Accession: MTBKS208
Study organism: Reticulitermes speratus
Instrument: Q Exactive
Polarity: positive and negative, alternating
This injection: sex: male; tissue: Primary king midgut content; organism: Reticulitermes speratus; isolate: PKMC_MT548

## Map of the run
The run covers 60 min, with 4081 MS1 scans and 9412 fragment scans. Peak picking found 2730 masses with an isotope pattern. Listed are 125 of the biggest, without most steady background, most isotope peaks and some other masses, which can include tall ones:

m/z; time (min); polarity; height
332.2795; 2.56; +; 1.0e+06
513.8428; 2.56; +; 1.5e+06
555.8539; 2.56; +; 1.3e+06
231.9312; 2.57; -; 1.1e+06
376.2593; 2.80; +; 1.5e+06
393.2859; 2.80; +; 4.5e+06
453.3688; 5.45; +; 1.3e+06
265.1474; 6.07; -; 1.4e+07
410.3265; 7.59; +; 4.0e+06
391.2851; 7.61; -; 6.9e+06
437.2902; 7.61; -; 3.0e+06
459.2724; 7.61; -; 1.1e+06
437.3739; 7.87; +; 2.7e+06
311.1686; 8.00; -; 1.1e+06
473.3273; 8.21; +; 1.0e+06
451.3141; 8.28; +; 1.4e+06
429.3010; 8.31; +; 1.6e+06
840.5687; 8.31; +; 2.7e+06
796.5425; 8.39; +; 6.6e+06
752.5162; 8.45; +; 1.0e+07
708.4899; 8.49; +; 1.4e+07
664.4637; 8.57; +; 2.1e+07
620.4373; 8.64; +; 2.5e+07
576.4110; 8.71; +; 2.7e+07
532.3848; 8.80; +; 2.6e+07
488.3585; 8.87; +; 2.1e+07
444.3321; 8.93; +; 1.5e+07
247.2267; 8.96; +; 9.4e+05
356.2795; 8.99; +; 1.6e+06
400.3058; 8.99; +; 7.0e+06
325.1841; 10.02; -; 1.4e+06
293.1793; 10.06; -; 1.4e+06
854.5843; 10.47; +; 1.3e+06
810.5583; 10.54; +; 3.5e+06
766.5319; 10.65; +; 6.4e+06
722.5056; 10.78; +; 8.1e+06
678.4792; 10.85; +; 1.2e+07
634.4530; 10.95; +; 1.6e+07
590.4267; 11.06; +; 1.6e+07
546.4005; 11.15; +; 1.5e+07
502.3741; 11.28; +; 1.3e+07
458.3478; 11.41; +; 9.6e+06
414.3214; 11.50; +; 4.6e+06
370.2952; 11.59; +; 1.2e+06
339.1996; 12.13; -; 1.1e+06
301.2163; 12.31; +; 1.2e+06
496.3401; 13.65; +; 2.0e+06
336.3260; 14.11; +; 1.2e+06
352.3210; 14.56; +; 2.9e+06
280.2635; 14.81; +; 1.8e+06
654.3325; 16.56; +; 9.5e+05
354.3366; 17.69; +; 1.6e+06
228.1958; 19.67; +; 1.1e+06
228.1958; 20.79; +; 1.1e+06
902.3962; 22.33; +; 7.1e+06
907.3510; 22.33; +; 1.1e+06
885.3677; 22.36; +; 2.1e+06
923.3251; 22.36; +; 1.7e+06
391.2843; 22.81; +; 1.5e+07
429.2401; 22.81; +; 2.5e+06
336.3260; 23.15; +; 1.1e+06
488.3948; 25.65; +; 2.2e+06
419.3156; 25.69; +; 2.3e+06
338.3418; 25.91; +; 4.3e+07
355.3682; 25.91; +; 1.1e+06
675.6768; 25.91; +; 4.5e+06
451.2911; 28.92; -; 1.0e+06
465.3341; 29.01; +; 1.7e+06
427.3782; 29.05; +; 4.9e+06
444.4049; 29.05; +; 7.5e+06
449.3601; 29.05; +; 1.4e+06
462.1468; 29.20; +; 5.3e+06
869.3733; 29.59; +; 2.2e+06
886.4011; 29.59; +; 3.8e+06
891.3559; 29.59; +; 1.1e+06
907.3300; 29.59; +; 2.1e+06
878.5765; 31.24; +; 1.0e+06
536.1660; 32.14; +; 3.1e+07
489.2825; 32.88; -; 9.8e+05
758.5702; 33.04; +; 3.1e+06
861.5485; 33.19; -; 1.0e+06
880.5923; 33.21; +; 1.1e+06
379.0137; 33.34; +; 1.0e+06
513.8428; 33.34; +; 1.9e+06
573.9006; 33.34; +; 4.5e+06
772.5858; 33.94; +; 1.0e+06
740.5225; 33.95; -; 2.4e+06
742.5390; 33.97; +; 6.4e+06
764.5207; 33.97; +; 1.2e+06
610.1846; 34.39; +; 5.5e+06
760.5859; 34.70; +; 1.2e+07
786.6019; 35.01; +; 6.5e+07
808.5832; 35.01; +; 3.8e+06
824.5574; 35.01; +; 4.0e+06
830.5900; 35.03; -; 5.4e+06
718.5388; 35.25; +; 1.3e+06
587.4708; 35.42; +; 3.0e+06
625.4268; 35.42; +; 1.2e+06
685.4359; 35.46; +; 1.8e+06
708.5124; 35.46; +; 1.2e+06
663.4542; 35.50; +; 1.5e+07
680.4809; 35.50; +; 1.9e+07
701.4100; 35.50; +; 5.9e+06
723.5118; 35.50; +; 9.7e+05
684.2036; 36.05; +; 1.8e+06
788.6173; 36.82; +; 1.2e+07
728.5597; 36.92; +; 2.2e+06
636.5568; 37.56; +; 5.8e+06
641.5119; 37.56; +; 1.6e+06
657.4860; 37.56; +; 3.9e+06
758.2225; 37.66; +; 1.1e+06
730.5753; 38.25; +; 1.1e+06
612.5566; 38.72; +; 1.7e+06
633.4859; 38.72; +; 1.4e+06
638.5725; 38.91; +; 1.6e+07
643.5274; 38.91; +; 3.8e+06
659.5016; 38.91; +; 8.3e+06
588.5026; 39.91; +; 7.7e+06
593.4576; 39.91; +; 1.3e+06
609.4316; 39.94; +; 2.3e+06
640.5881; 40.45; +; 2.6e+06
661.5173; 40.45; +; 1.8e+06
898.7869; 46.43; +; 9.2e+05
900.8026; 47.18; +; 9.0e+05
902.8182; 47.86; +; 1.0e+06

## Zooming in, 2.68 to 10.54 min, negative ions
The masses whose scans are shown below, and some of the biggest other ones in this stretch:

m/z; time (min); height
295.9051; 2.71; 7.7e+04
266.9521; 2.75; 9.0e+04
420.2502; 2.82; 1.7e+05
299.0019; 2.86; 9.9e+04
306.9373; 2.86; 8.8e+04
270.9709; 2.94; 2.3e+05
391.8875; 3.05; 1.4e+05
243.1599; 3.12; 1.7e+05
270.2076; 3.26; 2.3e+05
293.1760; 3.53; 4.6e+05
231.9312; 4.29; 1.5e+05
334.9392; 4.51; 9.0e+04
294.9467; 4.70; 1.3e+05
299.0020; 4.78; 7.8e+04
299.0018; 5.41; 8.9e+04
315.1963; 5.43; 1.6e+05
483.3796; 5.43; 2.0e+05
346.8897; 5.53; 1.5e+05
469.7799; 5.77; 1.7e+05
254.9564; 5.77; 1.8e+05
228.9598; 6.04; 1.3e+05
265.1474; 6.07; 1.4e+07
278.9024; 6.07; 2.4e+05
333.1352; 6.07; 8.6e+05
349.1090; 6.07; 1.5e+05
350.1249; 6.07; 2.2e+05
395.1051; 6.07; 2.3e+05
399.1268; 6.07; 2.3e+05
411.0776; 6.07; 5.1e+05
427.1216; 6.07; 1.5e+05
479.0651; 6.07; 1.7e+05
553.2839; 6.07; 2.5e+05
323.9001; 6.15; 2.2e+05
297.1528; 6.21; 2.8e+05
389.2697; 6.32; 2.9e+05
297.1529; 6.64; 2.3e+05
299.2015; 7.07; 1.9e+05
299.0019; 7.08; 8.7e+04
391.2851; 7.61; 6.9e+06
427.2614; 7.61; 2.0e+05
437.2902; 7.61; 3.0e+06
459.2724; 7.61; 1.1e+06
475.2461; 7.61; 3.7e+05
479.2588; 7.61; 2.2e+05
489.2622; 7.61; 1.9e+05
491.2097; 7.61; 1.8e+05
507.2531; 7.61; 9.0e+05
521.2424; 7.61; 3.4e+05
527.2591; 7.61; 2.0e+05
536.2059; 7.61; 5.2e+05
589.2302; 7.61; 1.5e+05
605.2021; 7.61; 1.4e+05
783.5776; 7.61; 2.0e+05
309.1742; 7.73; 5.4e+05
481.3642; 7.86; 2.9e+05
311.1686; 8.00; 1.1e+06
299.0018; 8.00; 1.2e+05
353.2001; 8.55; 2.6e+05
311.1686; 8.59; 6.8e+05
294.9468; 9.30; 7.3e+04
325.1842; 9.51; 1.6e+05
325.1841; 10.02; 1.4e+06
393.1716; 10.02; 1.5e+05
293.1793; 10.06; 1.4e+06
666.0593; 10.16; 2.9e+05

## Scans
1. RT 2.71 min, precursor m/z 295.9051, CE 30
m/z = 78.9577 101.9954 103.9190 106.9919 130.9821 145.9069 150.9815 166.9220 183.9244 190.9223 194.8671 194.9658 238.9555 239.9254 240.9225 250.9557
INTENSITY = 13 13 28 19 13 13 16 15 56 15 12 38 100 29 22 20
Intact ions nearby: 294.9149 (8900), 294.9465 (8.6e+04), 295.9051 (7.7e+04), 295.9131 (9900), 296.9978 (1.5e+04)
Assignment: Reads as inorganic or metal-containing ion.

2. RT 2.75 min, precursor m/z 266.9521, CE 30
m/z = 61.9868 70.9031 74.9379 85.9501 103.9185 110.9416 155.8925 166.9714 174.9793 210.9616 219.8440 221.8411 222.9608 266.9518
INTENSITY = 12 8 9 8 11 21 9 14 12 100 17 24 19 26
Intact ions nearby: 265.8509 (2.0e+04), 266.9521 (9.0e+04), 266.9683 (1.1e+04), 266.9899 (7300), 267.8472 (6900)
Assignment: Reads as inorganic or metal-containing ion.

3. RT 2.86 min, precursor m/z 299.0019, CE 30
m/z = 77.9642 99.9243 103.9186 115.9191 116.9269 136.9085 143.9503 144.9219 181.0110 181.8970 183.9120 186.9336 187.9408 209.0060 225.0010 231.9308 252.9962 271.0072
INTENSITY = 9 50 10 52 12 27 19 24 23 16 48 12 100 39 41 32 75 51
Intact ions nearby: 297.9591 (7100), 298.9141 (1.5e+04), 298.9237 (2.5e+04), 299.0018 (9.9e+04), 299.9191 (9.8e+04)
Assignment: Neutral losses: CO to 271.0072, CH2O2 to 252.9962, C2H2O3 to 225.0010. No formula scored well. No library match.

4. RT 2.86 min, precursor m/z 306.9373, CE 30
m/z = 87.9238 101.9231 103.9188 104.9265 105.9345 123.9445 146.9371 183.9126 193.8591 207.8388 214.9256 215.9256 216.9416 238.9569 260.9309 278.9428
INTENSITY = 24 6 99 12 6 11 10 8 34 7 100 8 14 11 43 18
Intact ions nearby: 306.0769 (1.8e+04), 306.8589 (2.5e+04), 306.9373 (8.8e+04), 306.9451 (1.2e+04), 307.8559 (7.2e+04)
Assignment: Reads as inorganic or metal-containing ion.

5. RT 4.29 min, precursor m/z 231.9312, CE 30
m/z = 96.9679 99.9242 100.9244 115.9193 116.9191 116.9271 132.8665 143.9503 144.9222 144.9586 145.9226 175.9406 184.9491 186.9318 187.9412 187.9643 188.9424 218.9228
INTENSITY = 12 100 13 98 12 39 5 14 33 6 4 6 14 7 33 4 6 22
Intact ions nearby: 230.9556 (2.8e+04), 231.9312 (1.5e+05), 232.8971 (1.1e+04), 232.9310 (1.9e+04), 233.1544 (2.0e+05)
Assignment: Reads as inorganic or metal-containing ion.

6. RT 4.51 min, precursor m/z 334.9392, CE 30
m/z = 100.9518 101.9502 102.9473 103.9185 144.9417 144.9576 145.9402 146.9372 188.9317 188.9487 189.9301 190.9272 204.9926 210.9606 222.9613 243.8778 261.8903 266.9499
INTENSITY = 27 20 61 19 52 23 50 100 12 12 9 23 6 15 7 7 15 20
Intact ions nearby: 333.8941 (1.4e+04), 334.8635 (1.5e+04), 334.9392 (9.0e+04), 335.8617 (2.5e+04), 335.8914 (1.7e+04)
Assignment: Reads as inorganic or metal-containing ion.

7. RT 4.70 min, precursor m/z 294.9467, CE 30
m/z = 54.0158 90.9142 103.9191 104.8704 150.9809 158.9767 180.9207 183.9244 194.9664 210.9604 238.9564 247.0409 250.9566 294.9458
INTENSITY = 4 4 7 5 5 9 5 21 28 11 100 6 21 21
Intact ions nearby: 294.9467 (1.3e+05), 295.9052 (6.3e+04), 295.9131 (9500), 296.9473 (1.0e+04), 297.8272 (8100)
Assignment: Reads as inorganic or metal-containing ion.

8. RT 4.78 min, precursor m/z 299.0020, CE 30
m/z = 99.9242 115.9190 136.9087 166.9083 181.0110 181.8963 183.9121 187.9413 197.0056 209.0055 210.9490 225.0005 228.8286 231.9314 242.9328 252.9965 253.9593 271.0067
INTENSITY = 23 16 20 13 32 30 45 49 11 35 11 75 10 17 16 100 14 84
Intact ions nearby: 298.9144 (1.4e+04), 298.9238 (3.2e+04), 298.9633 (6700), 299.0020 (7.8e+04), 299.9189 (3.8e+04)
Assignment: Neutral losses: CO to 271.0067, CH2O2 to 252.9965. No formula scored well. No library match.

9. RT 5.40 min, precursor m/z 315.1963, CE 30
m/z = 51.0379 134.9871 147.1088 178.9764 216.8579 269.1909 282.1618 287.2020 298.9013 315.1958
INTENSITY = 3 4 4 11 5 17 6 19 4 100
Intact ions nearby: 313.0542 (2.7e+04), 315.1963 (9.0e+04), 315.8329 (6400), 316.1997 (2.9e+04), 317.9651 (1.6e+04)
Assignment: Composition C20H27O3-; not identified further.

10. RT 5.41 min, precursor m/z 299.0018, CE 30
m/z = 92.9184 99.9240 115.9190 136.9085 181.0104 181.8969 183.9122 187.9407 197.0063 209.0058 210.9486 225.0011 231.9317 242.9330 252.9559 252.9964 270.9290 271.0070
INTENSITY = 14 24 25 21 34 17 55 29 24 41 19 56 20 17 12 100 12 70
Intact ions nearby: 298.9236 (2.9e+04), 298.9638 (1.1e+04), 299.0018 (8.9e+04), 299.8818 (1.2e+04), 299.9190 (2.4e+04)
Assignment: Neutral losses: CO to 271.0070, CH2O2 to 252.9964, C2H2O3 to 225.0011. No formula scored well. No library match.

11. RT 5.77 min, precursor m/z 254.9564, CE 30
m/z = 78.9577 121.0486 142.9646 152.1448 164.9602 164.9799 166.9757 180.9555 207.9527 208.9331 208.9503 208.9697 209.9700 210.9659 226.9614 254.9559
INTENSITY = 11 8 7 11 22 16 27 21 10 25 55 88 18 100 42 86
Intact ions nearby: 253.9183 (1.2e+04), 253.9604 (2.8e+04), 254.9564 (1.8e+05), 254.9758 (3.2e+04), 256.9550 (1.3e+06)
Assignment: Reads as inorganic or metal-containing ion.

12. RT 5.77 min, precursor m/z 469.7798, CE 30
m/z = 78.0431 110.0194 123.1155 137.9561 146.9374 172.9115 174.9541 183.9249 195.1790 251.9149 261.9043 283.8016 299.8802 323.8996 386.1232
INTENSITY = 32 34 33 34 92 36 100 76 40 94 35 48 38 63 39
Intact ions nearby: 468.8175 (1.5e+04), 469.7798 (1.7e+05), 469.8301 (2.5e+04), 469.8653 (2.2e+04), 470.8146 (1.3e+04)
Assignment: Reads as inorganic or metal-containing ion.

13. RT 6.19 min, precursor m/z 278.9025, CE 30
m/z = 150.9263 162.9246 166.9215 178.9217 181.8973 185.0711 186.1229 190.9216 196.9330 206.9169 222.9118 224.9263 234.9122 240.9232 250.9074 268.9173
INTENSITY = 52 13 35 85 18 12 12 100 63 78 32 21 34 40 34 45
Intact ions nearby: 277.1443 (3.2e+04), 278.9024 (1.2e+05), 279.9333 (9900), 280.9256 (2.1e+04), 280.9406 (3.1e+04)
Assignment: Reads as inorganic or metal-containing ion.

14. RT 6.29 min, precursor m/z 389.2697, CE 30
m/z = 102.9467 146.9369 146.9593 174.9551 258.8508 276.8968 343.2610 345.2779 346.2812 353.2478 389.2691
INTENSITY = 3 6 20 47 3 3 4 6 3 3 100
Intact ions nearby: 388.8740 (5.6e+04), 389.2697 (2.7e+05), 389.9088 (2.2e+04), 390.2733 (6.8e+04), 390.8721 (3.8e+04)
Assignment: C24H37O4-; most likely C24H38O4 as [M-H]-. No structure assigned.

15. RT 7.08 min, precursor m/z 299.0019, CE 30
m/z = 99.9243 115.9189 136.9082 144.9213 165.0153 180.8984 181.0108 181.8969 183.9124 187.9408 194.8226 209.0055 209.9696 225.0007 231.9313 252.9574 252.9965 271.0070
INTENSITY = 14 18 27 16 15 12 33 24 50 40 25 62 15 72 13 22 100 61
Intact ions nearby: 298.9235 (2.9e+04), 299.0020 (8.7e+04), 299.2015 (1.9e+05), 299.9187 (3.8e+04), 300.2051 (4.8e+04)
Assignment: Neutral losses: CO to 271.0070, CH2O2 to 252.9965. No formula scored well. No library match. The spectrum may be mixed.

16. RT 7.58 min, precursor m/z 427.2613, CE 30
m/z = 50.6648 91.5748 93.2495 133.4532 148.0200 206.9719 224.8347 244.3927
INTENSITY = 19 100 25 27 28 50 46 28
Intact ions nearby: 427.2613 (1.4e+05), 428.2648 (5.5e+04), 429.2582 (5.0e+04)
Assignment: Composition C24H40ClO4-; not identified further. Another ion of the same compound would help confirm this. Some main peaks are unassigned, so the spectrum may be mixed.

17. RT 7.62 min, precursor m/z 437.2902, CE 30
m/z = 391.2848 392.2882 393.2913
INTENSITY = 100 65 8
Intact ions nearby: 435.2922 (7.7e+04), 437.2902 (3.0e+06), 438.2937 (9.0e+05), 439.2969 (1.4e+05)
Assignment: Appears at about the same time as scan 16, and together they fit one molecule, C24H40O4, as [M+Cl]- there and [M+HCOO]- here. The ion is then C25H41O6-.

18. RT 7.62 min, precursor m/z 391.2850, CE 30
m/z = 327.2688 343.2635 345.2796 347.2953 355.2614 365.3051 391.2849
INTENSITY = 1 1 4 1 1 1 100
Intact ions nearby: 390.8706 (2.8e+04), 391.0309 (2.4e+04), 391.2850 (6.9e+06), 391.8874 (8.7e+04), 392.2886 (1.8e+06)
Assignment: Elutes with scan 16, and together they fit one molecule, C24H40O4, as [M+Cl]- there and [M-H]- here. That would make the ion C24H39O4-.

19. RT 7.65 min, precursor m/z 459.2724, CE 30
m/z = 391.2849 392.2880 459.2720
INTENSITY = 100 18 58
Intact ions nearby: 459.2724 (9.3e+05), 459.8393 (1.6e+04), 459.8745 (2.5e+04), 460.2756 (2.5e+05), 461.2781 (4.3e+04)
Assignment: Comes out with scan 16, and the two masses fit one molecule, C24H40O4, as [M+Cl]- there and [M-H+HCOONa]- here. [M-H+HCOONa]- of C24H40O4; probably Deoxycholic acid, CC(CCC(=O)O)C1CCC2C3CCC4CC(O)CCC4(C)C3CC(O)C12C or a near isomer. Class: Steroids and steroid derivatives. Another ion of the same compound would help confirm this.

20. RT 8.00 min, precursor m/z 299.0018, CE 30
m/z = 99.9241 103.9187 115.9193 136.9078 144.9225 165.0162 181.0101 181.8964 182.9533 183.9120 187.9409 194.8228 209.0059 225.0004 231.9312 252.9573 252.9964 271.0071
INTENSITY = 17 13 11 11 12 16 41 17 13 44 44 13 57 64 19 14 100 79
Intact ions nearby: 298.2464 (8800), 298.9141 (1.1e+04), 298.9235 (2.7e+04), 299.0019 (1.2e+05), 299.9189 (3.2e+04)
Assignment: Neutral losses: CO to 271.0071, CH2O2 to 252.9964. No formula scored well. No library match.

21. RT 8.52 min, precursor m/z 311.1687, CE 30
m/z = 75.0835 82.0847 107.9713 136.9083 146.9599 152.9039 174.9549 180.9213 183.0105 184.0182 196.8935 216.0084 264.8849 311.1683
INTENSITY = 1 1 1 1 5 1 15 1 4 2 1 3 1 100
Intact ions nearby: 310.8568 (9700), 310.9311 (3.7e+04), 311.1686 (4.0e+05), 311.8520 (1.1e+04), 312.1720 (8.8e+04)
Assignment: C17H27O3S-; most likely C17H28O3S as [M-H]-. No structure assigned.

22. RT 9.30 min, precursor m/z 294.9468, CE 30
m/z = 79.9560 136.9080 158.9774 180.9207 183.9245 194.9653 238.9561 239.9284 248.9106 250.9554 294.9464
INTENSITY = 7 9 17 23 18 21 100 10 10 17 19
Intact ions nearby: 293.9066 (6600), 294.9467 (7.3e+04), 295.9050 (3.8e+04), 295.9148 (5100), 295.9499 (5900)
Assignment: Reads as inorganic or metal-containing ion.

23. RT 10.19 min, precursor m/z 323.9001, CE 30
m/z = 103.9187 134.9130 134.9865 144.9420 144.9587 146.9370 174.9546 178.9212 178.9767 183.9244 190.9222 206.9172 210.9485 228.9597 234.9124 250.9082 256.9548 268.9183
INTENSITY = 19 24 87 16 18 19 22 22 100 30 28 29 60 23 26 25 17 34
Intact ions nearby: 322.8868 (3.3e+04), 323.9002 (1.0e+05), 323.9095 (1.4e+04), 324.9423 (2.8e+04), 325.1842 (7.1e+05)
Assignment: Reads as inorganic or metal-containing ion.

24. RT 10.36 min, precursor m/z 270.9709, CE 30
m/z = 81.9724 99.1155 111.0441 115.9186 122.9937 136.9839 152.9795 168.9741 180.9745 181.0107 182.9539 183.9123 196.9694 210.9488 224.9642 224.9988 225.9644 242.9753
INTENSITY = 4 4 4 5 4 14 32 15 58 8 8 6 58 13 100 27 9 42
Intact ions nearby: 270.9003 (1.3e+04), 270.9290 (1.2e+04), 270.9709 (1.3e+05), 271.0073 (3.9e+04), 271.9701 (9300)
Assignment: Reads as inorganic or metal-containing ion.

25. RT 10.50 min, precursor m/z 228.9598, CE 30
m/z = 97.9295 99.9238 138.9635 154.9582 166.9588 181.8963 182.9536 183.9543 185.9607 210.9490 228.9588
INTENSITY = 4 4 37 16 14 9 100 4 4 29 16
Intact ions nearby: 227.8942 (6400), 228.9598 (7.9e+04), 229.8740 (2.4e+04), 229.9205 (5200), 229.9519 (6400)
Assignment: Reads as inorganic or metal-containing ion.

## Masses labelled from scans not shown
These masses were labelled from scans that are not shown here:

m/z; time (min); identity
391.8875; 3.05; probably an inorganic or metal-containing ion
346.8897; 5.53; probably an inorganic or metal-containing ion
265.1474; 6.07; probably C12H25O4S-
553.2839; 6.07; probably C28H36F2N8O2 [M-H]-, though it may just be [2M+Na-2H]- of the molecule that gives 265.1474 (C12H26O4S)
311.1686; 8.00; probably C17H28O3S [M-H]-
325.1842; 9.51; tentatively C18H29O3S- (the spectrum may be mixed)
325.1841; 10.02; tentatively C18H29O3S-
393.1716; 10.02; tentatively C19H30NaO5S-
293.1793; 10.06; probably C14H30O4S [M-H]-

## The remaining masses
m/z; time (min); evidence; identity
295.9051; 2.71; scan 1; probably an inorganic or metal-containing ion
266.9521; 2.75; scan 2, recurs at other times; probably an inorganic or metal-containing ion (perhaps background, or a peak's tail)
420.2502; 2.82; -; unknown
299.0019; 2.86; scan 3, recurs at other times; unknown (perhaps background, or a peak's tail)
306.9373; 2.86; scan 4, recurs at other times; probably an inorganic or metal-containing ion (perhaps background, or a peak's tail)
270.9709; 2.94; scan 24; probably an inorganic or metal-containing ion
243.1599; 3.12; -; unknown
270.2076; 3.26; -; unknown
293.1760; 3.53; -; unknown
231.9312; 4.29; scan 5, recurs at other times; probably an inorganic or metal-containing ion (perhaps background, or a peak's tail)
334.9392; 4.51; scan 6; probably an inorganic or metal-containing ion
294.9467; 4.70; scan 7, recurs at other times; probably an inorganic or metal-containing ion (perhaps background, or a peak's tail)
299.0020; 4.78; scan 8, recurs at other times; unknown (perhaps background, or a peak's tail)
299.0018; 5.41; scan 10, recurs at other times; unknown (perhaps background, or a peak's tail)
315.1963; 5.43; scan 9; probably C20H27O3-
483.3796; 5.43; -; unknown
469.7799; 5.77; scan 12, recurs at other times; probably an inorganic or metal-containing ion (perhaps background, or a peak's tail)
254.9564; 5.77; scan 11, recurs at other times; probably an inorganic or metal-containing ion (perhaps background, or a peak's tail)
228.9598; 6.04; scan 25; probably an inorganic or metal-containing ion
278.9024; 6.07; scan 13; probably an inorganic or metal-containing ion
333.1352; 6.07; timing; probably [M-H+HCOONa]- of the molecule that gives 265.1474 (C12H26O4S)
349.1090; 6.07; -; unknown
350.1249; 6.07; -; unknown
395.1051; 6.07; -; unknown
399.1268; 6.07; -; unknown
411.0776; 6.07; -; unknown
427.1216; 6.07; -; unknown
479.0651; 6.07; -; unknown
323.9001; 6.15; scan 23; probably an inorganic or metal-containing ion
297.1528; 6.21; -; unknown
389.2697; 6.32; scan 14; probably C24H38O4 [M-H]-
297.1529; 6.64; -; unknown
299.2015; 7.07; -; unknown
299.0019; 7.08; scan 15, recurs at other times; unknown (perhaps background, or a peak's tail)
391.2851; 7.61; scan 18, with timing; probably [M-H]- of the molecule that gives 459.2724 (likely Deoxycholic acid or an isomer)
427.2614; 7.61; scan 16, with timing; probably [M+Cl]- of the molecule that gives 459.2724 (likely Deoxycholic acid or an isomer)
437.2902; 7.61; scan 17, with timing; probably [M+HCOO]- of the molecule that gives 459.2724 (likely Deoxycholic acid or an isomer)
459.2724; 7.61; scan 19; likely Deoxycholic acid or an isomer, C24H40O4 [M-H+HCOONa]-
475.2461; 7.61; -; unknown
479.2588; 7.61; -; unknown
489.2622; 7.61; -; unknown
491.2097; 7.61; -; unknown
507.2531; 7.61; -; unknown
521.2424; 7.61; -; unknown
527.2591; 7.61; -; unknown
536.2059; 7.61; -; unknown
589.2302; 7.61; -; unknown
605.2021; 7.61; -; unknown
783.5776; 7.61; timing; probably [2M-H]- of the molecule that gives 459.2724 (likely Deoxycholic acid or an isomer)
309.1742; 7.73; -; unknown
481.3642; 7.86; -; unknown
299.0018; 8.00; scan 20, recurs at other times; unknown (perhaps background, or a peak's tail)
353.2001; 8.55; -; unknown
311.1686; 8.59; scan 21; probably C17H28O3S [M-H]-
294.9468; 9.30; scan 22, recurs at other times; probably an inorganic or metal-containing ion (perhaps background, or a peak's tail)
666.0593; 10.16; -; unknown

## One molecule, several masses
- At 6.07 min, 2 masses probably come from one molecule, C12H26O4S: 265.1474 [M-H]- and 333.1352 [M-H+HCOONa]-.
- At 7.61 min, 5 masses probably come from one molecule, likely Deoxycholic acid or an isomer (C24H40O4): 459.2724 [M-H+HCOONa]-, 391.2851 [M-H]-, 437.2902 [M+HCOO]-, 427.2614 [M+Cl]- and 783.5776 [2M-H]-.